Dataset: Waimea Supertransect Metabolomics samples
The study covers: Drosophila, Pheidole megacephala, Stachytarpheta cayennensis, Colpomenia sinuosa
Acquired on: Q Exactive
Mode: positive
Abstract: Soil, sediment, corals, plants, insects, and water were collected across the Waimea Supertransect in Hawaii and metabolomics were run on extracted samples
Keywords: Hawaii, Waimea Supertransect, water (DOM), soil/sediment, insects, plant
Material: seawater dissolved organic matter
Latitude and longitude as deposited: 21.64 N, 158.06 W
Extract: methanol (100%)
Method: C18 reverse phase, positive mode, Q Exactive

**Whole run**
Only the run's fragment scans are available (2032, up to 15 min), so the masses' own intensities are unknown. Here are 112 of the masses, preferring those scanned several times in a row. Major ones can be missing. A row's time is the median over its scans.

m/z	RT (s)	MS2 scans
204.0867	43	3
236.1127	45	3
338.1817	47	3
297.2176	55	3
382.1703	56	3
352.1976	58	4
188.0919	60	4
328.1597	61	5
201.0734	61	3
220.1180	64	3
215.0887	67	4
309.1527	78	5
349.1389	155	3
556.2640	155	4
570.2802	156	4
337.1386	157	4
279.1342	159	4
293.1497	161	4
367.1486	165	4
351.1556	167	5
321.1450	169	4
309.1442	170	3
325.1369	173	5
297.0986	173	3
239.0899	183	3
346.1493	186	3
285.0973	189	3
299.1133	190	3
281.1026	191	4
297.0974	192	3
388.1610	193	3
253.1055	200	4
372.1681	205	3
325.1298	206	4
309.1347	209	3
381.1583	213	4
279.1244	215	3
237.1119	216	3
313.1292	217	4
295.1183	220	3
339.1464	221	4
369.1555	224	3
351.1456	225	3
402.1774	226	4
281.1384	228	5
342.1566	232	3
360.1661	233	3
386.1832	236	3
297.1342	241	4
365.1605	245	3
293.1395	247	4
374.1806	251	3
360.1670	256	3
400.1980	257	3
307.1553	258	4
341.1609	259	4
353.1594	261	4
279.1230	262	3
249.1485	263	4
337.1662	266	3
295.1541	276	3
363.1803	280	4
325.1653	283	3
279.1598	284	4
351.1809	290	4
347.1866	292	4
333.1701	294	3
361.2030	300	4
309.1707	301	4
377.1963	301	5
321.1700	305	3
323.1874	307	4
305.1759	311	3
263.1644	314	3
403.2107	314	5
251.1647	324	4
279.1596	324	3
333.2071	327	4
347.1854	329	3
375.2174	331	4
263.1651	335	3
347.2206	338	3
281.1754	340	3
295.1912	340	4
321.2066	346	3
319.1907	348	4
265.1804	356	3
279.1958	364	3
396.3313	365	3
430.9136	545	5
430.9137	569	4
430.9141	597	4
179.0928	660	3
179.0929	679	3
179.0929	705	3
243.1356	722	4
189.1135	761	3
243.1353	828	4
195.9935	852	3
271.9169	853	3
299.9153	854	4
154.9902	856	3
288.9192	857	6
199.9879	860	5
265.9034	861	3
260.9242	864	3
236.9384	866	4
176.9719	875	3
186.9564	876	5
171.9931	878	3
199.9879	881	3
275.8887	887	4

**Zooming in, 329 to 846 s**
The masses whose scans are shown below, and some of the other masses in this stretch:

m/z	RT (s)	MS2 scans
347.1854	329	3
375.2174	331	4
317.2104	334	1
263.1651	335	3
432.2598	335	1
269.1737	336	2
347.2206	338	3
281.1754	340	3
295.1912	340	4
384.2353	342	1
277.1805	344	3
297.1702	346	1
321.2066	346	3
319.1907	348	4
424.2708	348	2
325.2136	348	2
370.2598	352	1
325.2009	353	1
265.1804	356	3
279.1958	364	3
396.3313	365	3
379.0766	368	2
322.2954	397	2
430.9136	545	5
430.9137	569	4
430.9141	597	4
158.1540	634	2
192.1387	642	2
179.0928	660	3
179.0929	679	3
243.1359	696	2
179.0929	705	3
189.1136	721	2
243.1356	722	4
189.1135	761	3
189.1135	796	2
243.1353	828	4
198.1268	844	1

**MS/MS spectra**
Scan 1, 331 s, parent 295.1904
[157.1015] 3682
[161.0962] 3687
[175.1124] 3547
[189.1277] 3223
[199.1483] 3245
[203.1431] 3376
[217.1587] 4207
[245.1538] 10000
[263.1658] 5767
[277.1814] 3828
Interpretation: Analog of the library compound (COC(=O)C1=CC(O)C23OOC1CC2(C)CCC3C(C)C); mass difference -1.9793, +CH2 -O. Likely C17H26O4, observed as [M+H]+. The formula is firmer than the structure.
Assigned peaks:
157.1015 C12H13+
161.0962 C11H13O+
175.1124 C12H15O+
199.1483 C15H19+
203.1431 C14H19O+ (C3H8O3 lost)
217.1587 C15H21O+ (C2H6O3 lost)
245.1538 C16H21O2+
263.1658 C16H23O3+ (CH4O lost)
277.1814 C17H25O3+ (H2O lost)

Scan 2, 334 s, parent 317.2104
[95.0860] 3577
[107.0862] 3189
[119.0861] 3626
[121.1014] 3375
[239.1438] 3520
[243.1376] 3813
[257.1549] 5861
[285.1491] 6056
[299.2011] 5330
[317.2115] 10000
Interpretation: The ion is C20H29O3+.
Assigned peaks:
95.0860 C7H11+
107.0862 C8H11+
119.0861 C9H11+
121.1014 C9H13+
239.1438 C17H19O+
257.1549 C17H21O2+ (C3H8O lost)
299.2011 C20H27O2+ (H2O lost)
317.2115 C20H29O3+ precursor

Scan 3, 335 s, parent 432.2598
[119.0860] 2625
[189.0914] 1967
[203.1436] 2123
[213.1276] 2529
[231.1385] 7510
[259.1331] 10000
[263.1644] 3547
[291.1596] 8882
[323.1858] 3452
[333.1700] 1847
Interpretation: Likely formula C21H34O8 ([M+NH4]+, ion C21H38NO8+). This scan alone may not settle the call.
Assigned peaks:
119.0860 C9H11+
189.0914 C12H13O2+
203.1436 C14H19O+
213.1276 C15H17O+
231.1385 C15H19O2+
323.1858 C18H27O5+
333.1700 C19H25O5+

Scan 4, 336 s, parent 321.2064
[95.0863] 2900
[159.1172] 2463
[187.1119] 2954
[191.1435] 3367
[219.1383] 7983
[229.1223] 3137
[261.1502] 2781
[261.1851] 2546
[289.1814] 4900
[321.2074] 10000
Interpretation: The ion is C19H29O4+.
Assigned peaks:
95.0863 C7H11+
159.1172 C12H15+
187.1119 C13H15O+
191.1435 C13H19O+
219.1383 C14H19O2+
261.1502 C16H21O3+ (C3H8O lost)
261.1851 C17H25O2+ (C2H4O2 lost)
289.1814 C18H25O3+ (CH4O lost)
321.2074 C19H29O4+ precursor

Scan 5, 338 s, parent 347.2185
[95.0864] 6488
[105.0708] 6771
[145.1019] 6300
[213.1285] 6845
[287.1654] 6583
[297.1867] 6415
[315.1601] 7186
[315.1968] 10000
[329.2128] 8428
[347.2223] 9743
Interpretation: Tentative composition C19H32NaO4+. Another ion of the same compound would help confirm this.
Assigned peaks:
95.0864 C7H11+
105.0708 C8H9+
145.1019 C11H13+
347.2223 C19H32NaO4+ precursor

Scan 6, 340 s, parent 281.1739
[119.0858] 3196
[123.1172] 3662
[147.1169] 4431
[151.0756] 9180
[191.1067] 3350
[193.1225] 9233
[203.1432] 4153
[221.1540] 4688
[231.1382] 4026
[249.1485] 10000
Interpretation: Tentative composition C16H25O4+. This scan alone may not settle the call.
Assigned peaks:
119.0858 C9H11+
123.1172 C9H15+
147.1169 C11H15+
151.0756 C9H11O2+
191.1067 C12H15O2+ (C4H10O2 lost)
193.1225 C12H17O2+ (C4H8O2 lost)
203.1432 C14H19O+ (C2H6O3 lost)
221.1540 C14H21O2+ (C2H4O2 lost)
231.1382 C15H19O2+
249.1485 C15H21O3+ (CH4O lost)

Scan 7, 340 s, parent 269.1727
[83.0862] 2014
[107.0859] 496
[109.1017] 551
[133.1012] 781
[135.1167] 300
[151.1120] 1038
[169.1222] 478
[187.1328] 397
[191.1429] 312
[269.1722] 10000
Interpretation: Likely formula C13H26O4 ([M+Na]+, ion C13H26NaO4+). Another ion of the same compound would help confirm this.
Assigned peaks:
83.0862 C6H11+
107.0859 C8H11+
109.1017 C8H13+
133.1012 C10H13+
135.1167 C10H15+
151.1120 C10H15O+
169.1222 C10H17O2+
187.1328 C10H19O3+ (C3H7NaO lost)
191.1429 C13H19O+
269.1722 C13H26NaO4+ precursor

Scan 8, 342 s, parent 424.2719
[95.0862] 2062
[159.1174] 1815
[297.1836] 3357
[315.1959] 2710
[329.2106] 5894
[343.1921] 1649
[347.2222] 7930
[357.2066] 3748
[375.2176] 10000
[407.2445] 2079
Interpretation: Fragments with one fitting formula: 159.1174 C12H15+, 95.0862 C7H11+.

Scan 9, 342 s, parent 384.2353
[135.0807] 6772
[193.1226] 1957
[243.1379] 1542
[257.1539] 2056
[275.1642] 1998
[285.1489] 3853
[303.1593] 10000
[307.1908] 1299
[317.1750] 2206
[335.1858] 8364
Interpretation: Likely formula C20H30O6 ([M+NH4]+, ion C20H34NO6+).
Assigned peaks:
135.0807 C9H11O+
193.1226 C12H17O2+
257.1539 C17H21O2+
275.1642 C17H23O3+
285.1489 C18H21O3+
303.1593 C18H23O4+
307.1908 C18H27O4+ (C2H7NO2 lost)
317.1750 C19H25O4+
335.1858 C19H27O5+

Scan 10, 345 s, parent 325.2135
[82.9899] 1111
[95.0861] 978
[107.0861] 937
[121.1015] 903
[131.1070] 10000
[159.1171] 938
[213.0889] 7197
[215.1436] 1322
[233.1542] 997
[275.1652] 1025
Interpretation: Tentative composition C22H29O2+.
Assigned peaks:
95.0861 C7H11+
107.0861 C8H11+
121.1015 C9H13+
131.1070 C7H15O2+
159.1171 C12H15+
215.1436 C15H19O+
233.1542 C15H21O2+ (C7H8 lost)

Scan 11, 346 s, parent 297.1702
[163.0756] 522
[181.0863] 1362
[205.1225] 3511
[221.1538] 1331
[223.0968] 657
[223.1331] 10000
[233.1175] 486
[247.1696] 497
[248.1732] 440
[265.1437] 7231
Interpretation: Likely formula C16H24O5 ([M+H]+, ion C16H25O5+).
Assigned peaks:
163.0756 C10H11O2+
181.0863 C10H13O3+
205.1225 C13H17O2+ (C3H8O3 lost)
221.1538 C14H21O2+ (C2H4O3 lost)
223.0968 C12H15O4+ (C4H10O lost)
223.1331 C13H19O3+ (C3H6O2 lost)
233.1175 C14H17O3+
265.1437 C15H21O4+ (CH4O lost)

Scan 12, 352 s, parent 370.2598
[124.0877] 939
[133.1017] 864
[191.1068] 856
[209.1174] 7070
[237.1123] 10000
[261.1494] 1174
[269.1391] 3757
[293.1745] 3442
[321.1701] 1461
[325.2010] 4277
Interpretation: Tentative composition C20H36NO5+.
Assigned peaks:
133.1017 C10H13+
191.1068 C12H15O2+
209.1174 C12H17O3+
269.1391 C14H21O5+
293.1745 C17H25O4+
325.2010 C18H29O5+ (C2H7N lost)

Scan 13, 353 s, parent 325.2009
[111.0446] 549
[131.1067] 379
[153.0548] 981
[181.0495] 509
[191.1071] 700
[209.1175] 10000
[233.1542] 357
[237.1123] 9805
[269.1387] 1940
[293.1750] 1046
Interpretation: Tentative composition C18H29O5+.
Assigned peaks:
111.0446 C6H7O2+
153.0548 C8H9O3+
181.0495 C9H9O4+
191.1071 C12H15O2+
209.1175 C12H17O3+
237.1123 C13H17O4+ (C5H12O lost)
269.1387 C14H21O5+ (C4H8 lost)
293.1750 C17H25O4+ (CH4O lost)

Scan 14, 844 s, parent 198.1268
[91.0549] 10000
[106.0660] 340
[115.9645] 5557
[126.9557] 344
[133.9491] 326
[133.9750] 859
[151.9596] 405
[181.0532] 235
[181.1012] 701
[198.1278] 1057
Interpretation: The ion is C14H16N+.
Assigned peaks:
91.0549 C7H7+
181.1012 C14H13+ (NH3 lost)
198.1278 C14H16N+ precursor

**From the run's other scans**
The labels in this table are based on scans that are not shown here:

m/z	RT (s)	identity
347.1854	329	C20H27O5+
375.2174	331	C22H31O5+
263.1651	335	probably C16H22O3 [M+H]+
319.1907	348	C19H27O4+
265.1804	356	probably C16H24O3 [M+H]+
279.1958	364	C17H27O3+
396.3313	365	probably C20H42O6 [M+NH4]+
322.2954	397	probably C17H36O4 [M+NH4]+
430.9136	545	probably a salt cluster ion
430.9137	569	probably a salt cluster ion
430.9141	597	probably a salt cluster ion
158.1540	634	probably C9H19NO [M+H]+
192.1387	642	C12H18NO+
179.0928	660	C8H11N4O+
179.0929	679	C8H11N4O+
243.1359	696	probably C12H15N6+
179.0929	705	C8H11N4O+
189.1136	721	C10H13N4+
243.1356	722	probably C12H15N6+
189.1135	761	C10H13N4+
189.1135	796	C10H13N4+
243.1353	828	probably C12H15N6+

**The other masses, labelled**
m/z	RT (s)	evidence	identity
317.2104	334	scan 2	C20H29O3+
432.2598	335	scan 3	probably C21H34O8 [M+NH4]+
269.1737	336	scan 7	probably C13H26O4 [M+Na]+
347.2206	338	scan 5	tentatively C19H32NaO4+
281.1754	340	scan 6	tentatively C16H25O4+
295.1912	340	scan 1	probably C17H26O4 [M+H]+
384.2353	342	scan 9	probably C20H30O6 [M+NH4]+
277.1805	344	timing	probably [M+H-H2O]+ of the molecule that gives 295.1912 (C17H26O4)
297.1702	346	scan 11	probably C16H24O5 [M+H]+
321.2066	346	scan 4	C19H29O4+
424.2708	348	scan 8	not assigned
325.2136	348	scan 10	tentatively C22H29O2+
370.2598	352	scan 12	tentatively C20H36NO5+
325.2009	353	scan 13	tentatively C18H29O5+
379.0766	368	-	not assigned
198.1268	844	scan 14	C14H16N+

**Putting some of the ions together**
- At 340 s, 2 masses probably come from one molecule, C17H26O4: 295.1912 [M+H]+ and 277.1805 [M+H-H2O]+.